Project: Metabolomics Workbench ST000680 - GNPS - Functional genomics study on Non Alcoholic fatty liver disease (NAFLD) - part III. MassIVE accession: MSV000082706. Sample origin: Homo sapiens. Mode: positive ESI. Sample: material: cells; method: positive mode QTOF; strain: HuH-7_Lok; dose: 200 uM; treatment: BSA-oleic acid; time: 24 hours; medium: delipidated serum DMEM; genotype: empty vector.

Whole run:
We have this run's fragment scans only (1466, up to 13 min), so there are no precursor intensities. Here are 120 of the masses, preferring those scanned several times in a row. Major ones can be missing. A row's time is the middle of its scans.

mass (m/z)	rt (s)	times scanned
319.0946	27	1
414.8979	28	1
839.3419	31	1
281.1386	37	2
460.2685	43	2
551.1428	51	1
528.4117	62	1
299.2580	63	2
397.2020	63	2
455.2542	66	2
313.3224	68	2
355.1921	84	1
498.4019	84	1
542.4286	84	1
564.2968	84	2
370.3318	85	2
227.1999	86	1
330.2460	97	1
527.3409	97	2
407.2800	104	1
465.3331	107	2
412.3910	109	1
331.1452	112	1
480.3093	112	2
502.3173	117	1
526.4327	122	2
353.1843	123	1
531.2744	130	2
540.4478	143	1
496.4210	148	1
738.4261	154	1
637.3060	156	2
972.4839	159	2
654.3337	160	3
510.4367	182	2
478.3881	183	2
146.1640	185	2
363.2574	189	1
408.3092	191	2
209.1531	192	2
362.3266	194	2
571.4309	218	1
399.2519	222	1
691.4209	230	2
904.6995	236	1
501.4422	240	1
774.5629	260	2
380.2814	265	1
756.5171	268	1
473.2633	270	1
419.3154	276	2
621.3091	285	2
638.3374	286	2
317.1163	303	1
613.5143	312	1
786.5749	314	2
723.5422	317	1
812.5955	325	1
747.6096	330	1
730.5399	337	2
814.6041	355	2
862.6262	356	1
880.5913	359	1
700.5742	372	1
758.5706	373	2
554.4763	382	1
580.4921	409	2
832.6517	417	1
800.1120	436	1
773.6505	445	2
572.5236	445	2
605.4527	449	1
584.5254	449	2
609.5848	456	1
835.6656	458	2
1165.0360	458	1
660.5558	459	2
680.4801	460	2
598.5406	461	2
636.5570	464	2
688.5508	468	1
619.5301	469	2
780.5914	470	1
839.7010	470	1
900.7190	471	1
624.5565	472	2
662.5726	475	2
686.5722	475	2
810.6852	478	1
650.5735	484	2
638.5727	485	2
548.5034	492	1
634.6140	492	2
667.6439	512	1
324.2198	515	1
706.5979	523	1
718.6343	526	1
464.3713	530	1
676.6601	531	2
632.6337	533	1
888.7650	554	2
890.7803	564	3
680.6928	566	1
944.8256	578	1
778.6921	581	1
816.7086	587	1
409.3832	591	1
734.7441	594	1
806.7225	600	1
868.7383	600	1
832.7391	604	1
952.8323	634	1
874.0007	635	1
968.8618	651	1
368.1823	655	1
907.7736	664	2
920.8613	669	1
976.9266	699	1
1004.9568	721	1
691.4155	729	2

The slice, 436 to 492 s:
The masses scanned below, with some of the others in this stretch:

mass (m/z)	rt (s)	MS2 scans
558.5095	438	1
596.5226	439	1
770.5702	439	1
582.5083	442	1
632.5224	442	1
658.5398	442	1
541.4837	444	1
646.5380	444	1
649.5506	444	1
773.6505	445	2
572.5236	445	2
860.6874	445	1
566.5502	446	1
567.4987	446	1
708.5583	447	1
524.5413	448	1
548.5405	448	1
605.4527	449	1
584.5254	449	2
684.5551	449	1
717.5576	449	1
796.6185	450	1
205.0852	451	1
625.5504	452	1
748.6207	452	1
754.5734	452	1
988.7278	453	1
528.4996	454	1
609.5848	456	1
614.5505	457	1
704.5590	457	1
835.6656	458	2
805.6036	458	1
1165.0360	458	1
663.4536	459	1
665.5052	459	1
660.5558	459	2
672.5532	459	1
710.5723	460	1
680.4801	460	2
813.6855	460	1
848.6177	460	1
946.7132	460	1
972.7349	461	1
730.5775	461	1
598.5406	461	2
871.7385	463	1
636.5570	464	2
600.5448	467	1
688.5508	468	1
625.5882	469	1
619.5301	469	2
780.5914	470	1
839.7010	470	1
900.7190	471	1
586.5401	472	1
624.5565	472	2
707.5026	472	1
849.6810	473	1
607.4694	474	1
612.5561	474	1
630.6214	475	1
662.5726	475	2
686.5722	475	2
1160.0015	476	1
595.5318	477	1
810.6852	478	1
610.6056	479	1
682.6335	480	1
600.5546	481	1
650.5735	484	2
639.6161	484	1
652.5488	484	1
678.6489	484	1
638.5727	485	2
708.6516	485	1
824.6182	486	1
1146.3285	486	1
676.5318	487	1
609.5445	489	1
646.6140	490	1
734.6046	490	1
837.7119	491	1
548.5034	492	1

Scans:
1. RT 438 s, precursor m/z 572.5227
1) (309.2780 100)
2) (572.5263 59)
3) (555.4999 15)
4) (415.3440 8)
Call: Likely formula C34H66O5 ([M+NH4]+, ion C34H70NO5+).
Structure candidates for C34H66O5 [M+NH4]+, most likely first:
  CCCCCCCCC=CCCCCCCCC(=O)OCCOCCOCCOCCCCCCCCCC (in silico) (20%)
  none of these (80%)
Assigned peaks:
  309.2780: C20H37O2+
  415.3440: C24H47O5+ (loss of C10H23N)
  555.4999: C34H67O5+ (loss of NH3)
  572.5263: precursor

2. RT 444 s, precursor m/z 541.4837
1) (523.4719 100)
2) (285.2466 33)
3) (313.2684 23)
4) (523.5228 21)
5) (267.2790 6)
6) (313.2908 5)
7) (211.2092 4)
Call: Best ion formula, uncertain: C33H65O5+. This ion alone may not settle the call.
Assigned peaks:
  523.4719: C33H63O4+ (loss of H2O)

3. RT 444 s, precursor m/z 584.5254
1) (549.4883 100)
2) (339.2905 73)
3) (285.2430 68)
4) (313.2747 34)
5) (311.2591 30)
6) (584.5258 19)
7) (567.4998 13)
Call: Level 3: DG 32:1 | C35H66O5 | [M+NH4]+. Sum composition; the individual chains are not resolved.
Assigned peaks:
  285.2430: C17H33O3+
  311.2591: C19H35O3+
  313.2747: C19H37O3+
  339.2905: C21H39O3+
  549.4883: C35H65O4+ (loss of H2O + NH3)
  567.4998: C35H67O5+ (loss of NH3)
  584.5258: precursor

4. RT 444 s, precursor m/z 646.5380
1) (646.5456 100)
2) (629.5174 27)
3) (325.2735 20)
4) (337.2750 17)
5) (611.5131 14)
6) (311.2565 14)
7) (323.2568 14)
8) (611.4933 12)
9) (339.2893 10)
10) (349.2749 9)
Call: Formula candidates: C40H72NO5+ 0.21.

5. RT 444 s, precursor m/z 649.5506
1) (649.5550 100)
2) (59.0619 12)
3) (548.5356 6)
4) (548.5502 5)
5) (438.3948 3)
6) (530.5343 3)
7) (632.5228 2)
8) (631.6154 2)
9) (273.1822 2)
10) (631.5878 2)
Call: Reads as inorganic or metal-containing ion.

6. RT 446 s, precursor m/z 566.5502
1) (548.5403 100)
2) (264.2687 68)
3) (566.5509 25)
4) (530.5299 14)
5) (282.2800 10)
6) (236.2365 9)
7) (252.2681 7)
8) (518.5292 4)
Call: Lipid: Cer 18:1;O2/18:0 (C36H71NO3, [M+H]+).
Assigned peaks:
  236.2365: C16H30N+
  252.2681: C17H34N+
  264.2687: C18H34N+
  282.2800: C18H36NO+
  518.5292: C35H68NO+ (loss of CH4O2)
  530.5299: C36H68NO+ (loss of 2 H2O)
  548.5403: C36H70NO2+ (loss of H2O)
  566.5509: precursor

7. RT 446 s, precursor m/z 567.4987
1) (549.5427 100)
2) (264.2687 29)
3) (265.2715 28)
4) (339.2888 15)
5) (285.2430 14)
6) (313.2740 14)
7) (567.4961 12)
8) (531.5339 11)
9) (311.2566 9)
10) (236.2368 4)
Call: Elutes with scan 3, and together they fit one molecule, C35H66O5, as [M+NH4]+ there and [M+H]+ here. The ion is then C35H67O5+.

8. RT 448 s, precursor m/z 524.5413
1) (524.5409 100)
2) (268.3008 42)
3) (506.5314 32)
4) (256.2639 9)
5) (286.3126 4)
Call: Likely formula C34H69NO2 ([M+H]+, ion C34H70NO2+).
Assigned peaks:
  256.2639: C16H34NO+
  268.3008: C18H38N+
  506.5314: C34H68NO+ (loss of H2O)
  524.5409: precursor

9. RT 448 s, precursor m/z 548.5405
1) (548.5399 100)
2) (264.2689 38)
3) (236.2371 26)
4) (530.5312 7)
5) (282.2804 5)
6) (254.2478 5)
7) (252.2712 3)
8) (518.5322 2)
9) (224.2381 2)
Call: Elutes with scan 6, and together they fit one molecule, C36H71NO3, as [M+H]+ there and [M+H-H2O]+ here. The ion is then C36H70NO2+.
Assigned peaks:
  224.2381: C15H30N+
  236.2371: C16H30N+
  254.2478: C16H32NO+
  264.2689: C18H34N+
  282.2804: C18H36NO+
  518.5322: C35H68NO+ (loss of CH2O)
  530.5312: C36H68NO+ (loss of H2O)
  548.5399: precursor

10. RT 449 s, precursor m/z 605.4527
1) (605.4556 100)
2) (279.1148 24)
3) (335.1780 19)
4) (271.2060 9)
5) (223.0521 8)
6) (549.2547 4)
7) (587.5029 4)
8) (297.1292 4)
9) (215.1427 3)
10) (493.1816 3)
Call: Appears at about the same time as scan 3, and together they fit one molecule, C35H66O5, as [M+NH4]+ there and [M+K]+ here. The ion is then C35H66KO5+.
Assigned peaks:
  215.1427: C15H19O+
  223.0521: C13H12KO+
  271.2060: C19H27O+
  279.1148: C17H20KO+
  605.4556: precursor

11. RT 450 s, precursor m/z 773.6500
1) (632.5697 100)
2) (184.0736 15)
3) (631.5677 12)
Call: Composition C44H90N2O6P+; not identified further.

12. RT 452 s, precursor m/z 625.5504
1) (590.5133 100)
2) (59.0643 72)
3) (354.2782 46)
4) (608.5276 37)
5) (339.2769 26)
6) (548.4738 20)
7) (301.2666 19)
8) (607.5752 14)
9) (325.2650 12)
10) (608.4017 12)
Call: Composition C37H73N2O5+; not identified further. This ion alone may not settle the call.
Assigned peaks:
  325.2650: C22H33N2+
  590.5133: C37H68NO4+ (loss of H2O + NH3)
  608.5276: C37H70NO5+ (loss of NH3)

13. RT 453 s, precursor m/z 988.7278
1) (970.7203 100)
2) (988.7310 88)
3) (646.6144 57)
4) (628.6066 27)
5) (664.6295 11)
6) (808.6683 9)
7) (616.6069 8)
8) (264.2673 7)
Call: A weak lead: Hex2Cer 42:2;O3, C54H101NO14, [M+H]+.
Assigned peaks:
  264.2673: C18H34N+
  646.6144: C42H80NO3+
  808.6683: C48H90NO8+ (loss of C6H12O6)
  970.7203: C54H100NO13+ (loss of H2O)
  988.7310: precursor

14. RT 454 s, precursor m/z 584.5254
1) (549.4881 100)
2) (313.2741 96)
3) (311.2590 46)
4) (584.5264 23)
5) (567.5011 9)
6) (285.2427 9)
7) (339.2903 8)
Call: diacylglycerol; DG 16:0_16:1; C35H66O5; [M+NH4]+.
Assigned peaks:
  285.2427: C17H33O3+
  311.2590: C19H35O3+
  313.2741: C19H37O3+
  339.2903: C21H39O3+
  549.4881: C35H65O4+ (loss of H2O + NH3)
  567.5011: C35H67O5+ (loss of NH3)
  584.5264: precursor

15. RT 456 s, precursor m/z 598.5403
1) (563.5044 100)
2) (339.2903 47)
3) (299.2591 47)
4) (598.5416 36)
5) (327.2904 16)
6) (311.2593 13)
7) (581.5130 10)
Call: Level 3: DG 15:0_18:1 | C36H68O5 | [M+NH4]+.
Assigned peaks:
  299.2591: C18H35O3+
  311.2593: C19H35O3+
  327.2904: C20H39O3+
  339.2903: C21H39O3+
  563.5044: C36H67O4+ (loss of H2O + NH3)
  581.5130: C36H69O5+ (loss of NH3)
  598.5416: precursor

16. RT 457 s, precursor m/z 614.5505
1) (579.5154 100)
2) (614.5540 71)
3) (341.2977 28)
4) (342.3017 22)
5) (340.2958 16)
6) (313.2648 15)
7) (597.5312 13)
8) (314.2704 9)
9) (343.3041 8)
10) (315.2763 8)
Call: Formula candidates: C40H72NO3+ 0.70. Under C40H72NO3+: peaks explained: 579.5154 C40H67O2+, 342.3017 C20H40NO3+, 314.2704 C18H36NO3+. Neutral losses: H2O + NH3 to 579.5154.

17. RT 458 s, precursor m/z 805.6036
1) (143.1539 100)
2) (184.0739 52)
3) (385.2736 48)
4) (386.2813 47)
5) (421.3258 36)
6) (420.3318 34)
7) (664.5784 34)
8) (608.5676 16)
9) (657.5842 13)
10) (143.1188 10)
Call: By mass alone: 143.1539 C8H19N2+, 143.1188 C7H15N2O+.

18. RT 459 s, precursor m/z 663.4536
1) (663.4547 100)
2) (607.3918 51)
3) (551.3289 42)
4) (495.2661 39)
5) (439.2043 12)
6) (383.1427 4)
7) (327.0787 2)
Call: Level 2: Tris(2,4-di-tert-butylphenyl)phosphate | C42H63O4P | [M+H]+ | CC(C)(C)c1ccc(OP(=O)(Oc2ccc(C(C)(C)C)cc2C(C)(C)C)Oc2ccc(C(C)(C)C)cc2C(C)(C)C)c(C(C)(C)C)c1.
Assigned peaks:
  383.1427: C22H24O4P+
  439.2043: C26H32O4P+
  495.2661: C30H40O4P+ (loss of C12H24)
  551.3289: C34H48O4P+ (loss of C8H16)
  607.3918: C38H56O4P+ (loss of C4H8)
  663.4547: precursor

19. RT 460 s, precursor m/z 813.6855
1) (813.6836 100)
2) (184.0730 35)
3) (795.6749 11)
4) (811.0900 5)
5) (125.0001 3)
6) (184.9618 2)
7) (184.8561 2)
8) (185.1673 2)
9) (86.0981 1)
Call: [M+H]+ of SM 42:2;O2, C47H93N2O6P (rule-based lipid annotation).
Assigned peaks:
  125.0001: C2H6O4P+
  184.0730: C5H15NO4P+
  795.6749: C47H92N2O5P+ (loss of H2O)
  813.6836: precursor

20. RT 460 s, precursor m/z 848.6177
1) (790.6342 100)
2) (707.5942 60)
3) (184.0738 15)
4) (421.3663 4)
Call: Best ion formula, uncertain: C49H87NO8P+.

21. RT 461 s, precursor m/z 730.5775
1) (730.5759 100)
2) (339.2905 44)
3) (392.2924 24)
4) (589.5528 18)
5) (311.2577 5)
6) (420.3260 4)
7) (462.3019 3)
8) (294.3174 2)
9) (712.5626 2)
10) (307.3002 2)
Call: A weak lead: PE O-36:2, C41H80NO7P, [M+H]+.
Assigned peaks:
  307.3002: C21H39O+
  311.2577: C19H35O3+
  339.2905: C21H39O3+
  392.2924: C20H43NO4P+
  420.3260: C22H47NO4P+
  589.5528: C39H73O3+ (loss of C2H8NO4P)
  712.5626: C41H79NO6P+ (loss of H2O)
  730.5759: precursor

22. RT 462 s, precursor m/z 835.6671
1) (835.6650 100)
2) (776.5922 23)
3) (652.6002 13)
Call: Appears at about the same time as scan 19, and together they fit one molecule, C47H93N2O6P, as [M+H]+ there and [M+Na]+ here. Probably SM 42:2;O2, C47H93N2O6P, as [M+Na]+.
Assigned peaks:
  776.5922: C44H84NNaO6P+ (loss of C3H9N)
  835.6650: precursor

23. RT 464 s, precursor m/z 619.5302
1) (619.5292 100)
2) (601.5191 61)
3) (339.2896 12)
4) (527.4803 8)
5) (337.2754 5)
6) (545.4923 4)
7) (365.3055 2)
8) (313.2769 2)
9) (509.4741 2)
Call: Likely formula C39H70O5 ([M+H]+, ion C39H71O5+).
Assigned peaks:
  337.2754: C21H37O3+
  339.2896: C21H39O3+
  527.4803: C36H63O2+ (loss of C3H8O3)
  545.4923: C36H65O3+ (loss of C3H6O2)
  601.5191: C39H69O4+ (loss of H2O)
  619.5292: precursor

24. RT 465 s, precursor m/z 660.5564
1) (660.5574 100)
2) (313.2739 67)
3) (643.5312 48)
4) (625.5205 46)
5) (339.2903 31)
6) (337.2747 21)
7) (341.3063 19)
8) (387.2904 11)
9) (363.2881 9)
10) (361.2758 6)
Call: Level 3: DG 38:5 | C41H70O5 | [M+NH4]+.
Assigned peaks:
  313.2739: C19H37O3+
  337.2747: C21H37O3+
  339.2903: C21H39O3+
  341.3063: C21H41O3+
  363.2881: C23H39O3+
  387.2904: C25H39O3+
  625.5205: C41H69O4+ (loss of H2O + NH3)
  643.5312: C41H71O5+ (loss of NH3)
  660.5574: precursor

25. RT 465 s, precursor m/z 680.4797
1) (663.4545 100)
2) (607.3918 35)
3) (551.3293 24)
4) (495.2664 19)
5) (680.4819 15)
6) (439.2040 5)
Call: Elutes with scan 18, and together they fit one molecule, C42H63O4P, as [M+H]+ there and [M+NH4]+ here. [M+NH4]+ of C42H63O4P, probably Tris(2,4-di-tert-butylphenyl)phosphate, CC(C)(C)c1ccc(OP(=O)(Oc2ccc(C(C)(C)C)cc2C(C)(C)C)Oc2ccc(C(C)(C)C)cc2C(C)(C)C)c(C(C)(C)C)c1.
Structure candidates for C42H63O4P [M+NH4]+, most likely first:
  Tris(2,4-di-tert-butylphenyl)phosphate, CC(C)(C)c1ccc(OP(=O)(Oc2ccc(C(C)(C)C)cc2C(C)(C)C)Oc2ccc(C(C)(C)C)cc2C(C)(C)C)c(C(C)(C)C)c1 (73%)
  tris(3,5-ditert-butylphenyl) phosphate, CC(C)(C)c1cc(OP(=O)(Oc2cc(C(C)(C)C)cc(C(C)(C)C)c2)Oc2cc(C(C)(C)C)cc(C(C)(C)C)c2)cc(C(C)(C)C)c1 (4%)
  none of these (23%)
Assigned peaks:
  439.2040: C26H32O4P+
  495.2664: C30H40O4P+ (loss of C12H27N)
  551.3293: C34H48O4P+ (loss of C8H19N)
  607.3918: C38H56O4P+ (loss of C4H11N)
  663.4545: C42H64O4P+ (loss of NH3)
  680.4819: precursor

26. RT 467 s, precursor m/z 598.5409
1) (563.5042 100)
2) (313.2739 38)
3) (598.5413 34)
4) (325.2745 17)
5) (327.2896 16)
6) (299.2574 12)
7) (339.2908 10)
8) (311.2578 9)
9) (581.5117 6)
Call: [M+NH4]+ of DG 33:1, C36H68O5 (rule-based lipid annotation).
Assigned peaks:
  299.2574: C18H35O3+
  311.2578: C19H35O3+
  313.2739: C19H37O3+
  325.2745: C20H37O3+
  327.2896: C20H39O3+
  339.2908: C21H39O3+
  563.5042: C36H67O4+ (loss of H2O + NH3)
  581.5117: C36H69O5+ (loss of NH3)
  598.5413: precursor

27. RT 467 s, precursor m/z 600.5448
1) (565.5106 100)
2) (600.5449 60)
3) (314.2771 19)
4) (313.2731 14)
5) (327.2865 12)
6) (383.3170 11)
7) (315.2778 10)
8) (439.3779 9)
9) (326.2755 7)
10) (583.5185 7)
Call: Formula candidates: C38H70N3O2+ 0.45.

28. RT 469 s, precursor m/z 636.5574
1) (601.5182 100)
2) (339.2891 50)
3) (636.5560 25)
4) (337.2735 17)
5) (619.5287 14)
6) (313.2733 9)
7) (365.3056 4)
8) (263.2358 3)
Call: Comes out with scan 23, and together they fit one molecule, C39H70O5, as [M+H]+ there and [M+NH4]+ here. diacylglycerol; DG 18:1_18:2; C39H70O5; [M+NH4]+.
Assigned peaks:
  313.2733: C19H37O3+
  337.2735: C21H37O3+
  339.2891: C21H39O3+
  601.5182: C39H69O4+ (loss of H2O + NH3)
  619.5287: C39H71O5+ (loss of NH3)
  636.5560: precursor

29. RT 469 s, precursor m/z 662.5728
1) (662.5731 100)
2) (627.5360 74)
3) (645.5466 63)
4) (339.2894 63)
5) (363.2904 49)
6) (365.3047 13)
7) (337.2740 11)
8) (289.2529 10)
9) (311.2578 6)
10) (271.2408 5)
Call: [M+NH4]+ of DG 18:1_20:3, C41H72O5 (rule-based lipid annotation).
Assigned peaks:
  271.2408: C20H31+
  289.2529: C20H33O+
  311.2578: C19H35O3+
  337.2740: C21H37O3+
  339.2894: C21H39O3+
  363.2904: C23H39O3+
  365.3047: C23H41O3+
  627.5360: C41H71O4+ (loss of H2O + NH3)
  645.5466: C41H73O5+ (loss of NH3)
  662.5731: precursor

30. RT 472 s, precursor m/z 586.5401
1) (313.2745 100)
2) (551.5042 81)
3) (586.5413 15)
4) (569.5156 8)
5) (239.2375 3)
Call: DG 16:0_16:0, C35H68O5, [M+NH4]+; diacylglycerol by its class-specific fragments.
Assigned peaks:
  313.2745: C19H37O3+
  551.5042: C35H67O4+ (loss of H2O + NH3)
  569.5156: C35H69O5+ (loss of NH3)
  586.5413: precursor

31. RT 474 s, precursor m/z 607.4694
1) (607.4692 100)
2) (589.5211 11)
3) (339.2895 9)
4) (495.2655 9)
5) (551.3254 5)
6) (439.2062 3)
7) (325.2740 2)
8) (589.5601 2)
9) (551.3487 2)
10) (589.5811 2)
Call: Comes out with scan 30, and together they fit one molecule, C35H68O5, as [M+NH4]+ there and [M+K]+ here. So this ion is probably C35H68KO5+.

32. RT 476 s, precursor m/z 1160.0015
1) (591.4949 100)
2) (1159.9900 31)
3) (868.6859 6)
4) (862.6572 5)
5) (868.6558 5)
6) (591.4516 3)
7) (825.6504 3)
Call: Elutes with scan 30, and together they fit one molecule, C35H68O5, as [M+NH4]+ there and [2M+Na]+ here. The ion is then C70H136NaO10+.

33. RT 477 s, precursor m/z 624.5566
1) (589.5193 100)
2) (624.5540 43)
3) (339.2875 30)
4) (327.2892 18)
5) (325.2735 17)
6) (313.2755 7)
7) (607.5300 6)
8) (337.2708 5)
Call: diacylglycerol; DG 35:2; C38H70O5; [M+NH4]+.
Assigned peaks:
  313.2755: C19H37O3+
  325.2735: C20H37O3+
  327.2892: C20H39O3+
  339.2875: C21H39O3+
  589.5193: C38H69O4+ (loss of H2O + NH3)
  607.5300: C38H71O5+ (loss of NH3)
  624.5540: precursor

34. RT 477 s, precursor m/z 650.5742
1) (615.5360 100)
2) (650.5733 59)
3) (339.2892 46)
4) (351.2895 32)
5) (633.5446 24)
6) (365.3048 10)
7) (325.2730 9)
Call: [M+NH4]+ of DG 18:1_19:2, C40H72O5 (rule-based lipid annotation).
Assigned peaks:
  325.2730: C20H37O3+
  339.2892: C21H39O3+
  351.2895: C22H39O3+
  365.3048: C23H41O3+
  615.5360: C40H71O4+ (loss of H2O + NH3)
  633.5446: C40H73O5+ (loss of NH3)
  650.5733: precursor

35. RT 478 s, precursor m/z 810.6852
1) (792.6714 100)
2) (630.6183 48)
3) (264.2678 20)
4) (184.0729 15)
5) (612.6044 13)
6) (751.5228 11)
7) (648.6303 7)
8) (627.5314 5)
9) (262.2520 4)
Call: A weak lead: HexCer 42:2;O2, C48H91NO8, [M+H]+.
Assigned peaks:
  264.2678: C18H34N+
  630.6183: C42H80NO2+ (loss of C6H12O6)
  648.6303: C42H82NO3+ (loss of C6H10O5)
  792.6714: C48H90NO7+ (loss of H2O)

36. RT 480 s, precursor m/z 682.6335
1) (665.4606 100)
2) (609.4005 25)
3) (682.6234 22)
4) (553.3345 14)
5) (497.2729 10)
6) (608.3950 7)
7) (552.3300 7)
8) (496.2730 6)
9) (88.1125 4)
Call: Best ion formula, uncertain: C42H84NO5+. Some main peaks are unassigned, so the spectrum may be mixed.

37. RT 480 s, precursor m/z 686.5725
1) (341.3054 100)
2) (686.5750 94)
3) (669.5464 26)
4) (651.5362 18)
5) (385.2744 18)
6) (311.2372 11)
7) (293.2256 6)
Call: The fragments point to diacylglycerol: DG 18:0_22:6, C43H72O5, [M+NH4]+.
Assigned peaks:
  293.2256: C22H29+
  311.2372: C22H31O+
  341.3054: C21H41O3+
  385.2744: C25H37O3+
  651.5362: C43H71O4+ (loss of H2O + NH3)
  669.5464: C43H73O5+ (loss of NH3)
  686.5750: precursor

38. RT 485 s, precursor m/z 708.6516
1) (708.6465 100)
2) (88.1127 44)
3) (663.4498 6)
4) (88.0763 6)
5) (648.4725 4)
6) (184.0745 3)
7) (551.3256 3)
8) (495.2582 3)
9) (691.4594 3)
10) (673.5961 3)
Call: By mass alone: 88.1127 C5H14N+, 88.0763 C4H10NO+.

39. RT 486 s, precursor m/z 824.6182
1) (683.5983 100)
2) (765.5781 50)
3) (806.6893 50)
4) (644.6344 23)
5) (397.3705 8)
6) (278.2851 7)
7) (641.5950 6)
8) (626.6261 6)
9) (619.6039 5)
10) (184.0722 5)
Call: Best ion formula, uncertain: C47H87NO8P+.
Assigned peaks:
  278.2851: C19H36N+
  619.6039: C41H79O3+
  626.6261: C43H80NO+ (loss of C4H7O7P)
  644.6344: C43H82NO2+ (loss of C4H5O6P)
  683.5983: C45H79O4+ (loss of C2H8NO4P)
  765.5781: C45H82O7P+ (loss of C2H5NO)

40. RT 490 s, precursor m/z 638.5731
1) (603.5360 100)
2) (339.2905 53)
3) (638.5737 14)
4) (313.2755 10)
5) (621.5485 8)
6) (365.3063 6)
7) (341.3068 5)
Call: [M+NH4]+ of DG 18:1_18:1, C39H72O5 (rule-based lipid annotation).
Assigned peaks:
  313.2755: C19H37O3+
  339.2905: C21H39O3+
  341.3068: C21H41O3+
  365.3063: C23H41O3+
  603.5360: C39H71O4+ (loss of H2O + NH3)
  621.5485: C39H73O5+ (loss of NH3)
  638.5737: precursor

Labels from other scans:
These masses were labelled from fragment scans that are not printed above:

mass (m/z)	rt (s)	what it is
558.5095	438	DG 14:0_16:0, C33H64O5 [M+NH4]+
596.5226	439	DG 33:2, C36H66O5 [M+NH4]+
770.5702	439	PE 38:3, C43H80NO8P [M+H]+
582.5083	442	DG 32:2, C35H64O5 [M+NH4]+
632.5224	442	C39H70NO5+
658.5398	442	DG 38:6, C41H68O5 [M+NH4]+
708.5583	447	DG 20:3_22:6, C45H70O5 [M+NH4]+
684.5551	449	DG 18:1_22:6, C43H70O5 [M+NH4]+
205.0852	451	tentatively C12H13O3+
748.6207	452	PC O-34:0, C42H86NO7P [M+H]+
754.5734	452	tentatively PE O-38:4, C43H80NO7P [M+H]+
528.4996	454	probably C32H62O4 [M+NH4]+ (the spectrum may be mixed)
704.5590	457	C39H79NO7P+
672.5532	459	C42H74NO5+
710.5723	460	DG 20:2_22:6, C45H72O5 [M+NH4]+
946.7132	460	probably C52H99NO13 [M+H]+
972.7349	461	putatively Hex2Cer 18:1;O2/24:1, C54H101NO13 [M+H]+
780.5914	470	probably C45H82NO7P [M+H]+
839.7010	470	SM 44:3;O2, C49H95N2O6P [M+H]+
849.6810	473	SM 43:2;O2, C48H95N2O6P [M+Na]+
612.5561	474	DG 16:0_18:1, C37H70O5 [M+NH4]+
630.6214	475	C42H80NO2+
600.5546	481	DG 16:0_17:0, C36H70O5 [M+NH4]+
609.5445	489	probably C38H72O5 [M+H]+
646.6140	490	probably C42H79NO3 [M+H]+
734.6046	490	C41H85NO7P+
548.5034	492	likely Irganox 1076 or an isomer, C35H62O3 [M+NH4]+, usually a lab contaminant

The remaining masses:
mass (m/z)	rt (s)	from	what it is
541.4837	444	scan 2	tentatively C33H65O5+
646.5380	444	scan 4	unassigned
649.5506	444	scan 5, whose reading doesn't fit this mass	unassigned
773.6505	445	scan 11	probably C44H90N2O6P+
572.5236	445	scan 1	probably C34H66O5 [M+NH4]+
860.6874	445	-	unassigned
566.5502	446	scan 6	Cer 18:1;O2/18:0, C36H71NO3 [M+H]+
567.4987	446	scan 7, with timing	probably [M+H]+ of the molecule that gives 584.5254 (DG 32:1)
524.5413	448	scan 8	probably C34H69NO2 [M+H]+
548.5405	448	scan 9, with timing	probably [M+H-H2O]+ of the molecule that gives 566.5502 (Cer 18:1;O2/18:0)
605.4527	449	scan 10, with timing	probably [M+K]+ of the molecule that gives 584.5254 (DG 32:1)
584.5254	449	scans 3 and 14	DG 32:1, C35H66O5 [M+NH4]+
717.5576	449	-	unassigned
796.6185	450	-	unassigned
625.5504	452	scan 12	probably C37H73N2O5+
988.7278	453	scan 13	tentatively Hex2Cer 42:2;O3, C54H101NO14 [M+H]+
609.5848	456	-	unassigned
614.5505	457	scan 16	unassigned
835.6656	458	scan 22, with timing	probably [M+Na]+ of the molecule that gives 813.6855 (SM 42:2;O2)
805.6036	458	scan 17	unassigned
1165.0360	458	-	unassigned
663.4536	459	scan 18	putatively Tris(2,4-di-tert-butylphenyl)phosphate, C42H63O4P [M+H]+, usually a lab contaminant
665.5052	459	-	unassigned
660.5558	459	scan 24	DG 38:5, C41H70O5 [M+NH4]+
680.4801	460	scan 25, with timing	probably [M+NH4]+ of the molecule that gives 663.4536 (putatively Tris(2,4-di-tert-butylphenyl)phosphate), usually a lab contaminant
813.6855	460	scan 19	SM 42:2;O2, C47H93N2O6P [M+H]+
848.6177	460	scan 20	tentatively C49H87NO8P+
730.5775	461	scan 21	tentatively PE O-36:2, C41H80NO7P [M+H]+
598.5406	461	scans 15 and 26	DG 15:0_18:1, C36H68O5 [M+NH4]+
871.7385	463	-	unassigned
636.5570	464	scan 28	DG 18:1_18:2, C39H70O5 [M+NH4]+
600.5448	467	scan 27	unassigned
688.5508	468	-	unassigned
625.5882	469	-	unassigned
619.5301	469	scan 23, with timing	probably [M+H]+ of the molecule that gives 636.5570 (DG 18:1_18:2)
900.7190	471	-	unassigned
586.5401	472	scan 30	DG 16:0_16:0, C35H68O5 [M+NH4]+
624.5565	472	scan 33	DG 35:2, C38H70O5 [M+NH4]+
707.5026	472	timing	probably [M+K]+ of the molecule that gives 686.5722 (DG 18:0_22:6)
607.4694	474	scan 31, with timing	probably [M+K]+ of the molecule that gives 586.5401 (DG 16:0_16:0)
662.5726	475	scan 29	DG 18:1_20:3, C41H72O5 [M+NH4]+
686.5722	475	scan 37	DG 18:0_22:6, C43H72O5 [M+NH4]+
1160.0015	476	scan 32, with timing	probably [2M+Na]+ of the molecule that gives 586.5401 (DG 16:0_16:0)
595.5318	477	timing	probably [M+H]+ of the molecule that gives 612.5561 (DG 16:0_18:1)
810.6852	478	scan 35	tentatively HexCer 42:2;O2, C48H91NO8 [M+H]+
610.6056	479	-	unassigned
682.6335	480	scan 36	tentatively C42H84NO5+ (the spectrum may be mixed)
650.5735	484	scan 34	DG 18:1_19:2, C40H72O5 [M+NH4]+
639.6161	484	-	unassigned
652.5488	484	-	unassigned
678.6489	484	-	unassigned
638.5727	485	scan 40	DG 18:1_18:1, C39H72O5 [M+NH4]+
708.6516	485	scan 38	unassigned
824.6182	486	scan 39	tentatively C47H87NO8P+
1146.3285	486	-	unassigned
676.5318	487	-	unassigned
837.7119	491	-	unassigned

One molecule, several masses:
- At 446 s, 2 masses probably come from one molecule, Cer 18:1;O2/18:0 (C36H71NO3): 566.5502 [M+H]+ and 548.5405 [M+H-H2O]+.
- At 449 s, 3 masses probably come from one molecule, DG 32:1 (C35H66O5): 584.5254 [M+NH4]+, 567.4987 [M+H]+ and 605.4527 [M+K]+.
- At 459 s, 2 masses probably come from one molecule, putatively Tris(2,4-di-tert-butylphenyl)phosphate (C42H63O4P), usually a lab contaminant: 663.4536 [M+H]+ and 680.4801 [M+NH4]+.
- At 460 s, 2 masses probably come from one molecule, SM 42:2;O2 (C47H93N2O6P): 813.6855 [M+H]+ and 835.6656 [M+Na]+.
- At 464 s, 2 masses probably come from one molecule, DG 18:1_18:2 (C39H70O5): 636.5570 [M+NH4]+ and 619.5301 [M+H]+.
- At 472 s, 3 masses probably come from one molecule, DG 16:0_16:0 (C35H68O5): 586.5401 [M+NH4]+, 607.4694 [M+K]+ and 1160.0015 [2M+Na]+.
- At 474 s, 2 masses probably come from one molecule, DG 16:0_18:1 (C37H70O5): 612.5561 [M+NH4]+ and 595.5318 [M+H]+.
- At 475 s, 2 masses probably come from one molecule, DG 18:0_22:6 (C43H72O5): 686.5722 [M+NH4]+ and 707.5026 [M+K]+.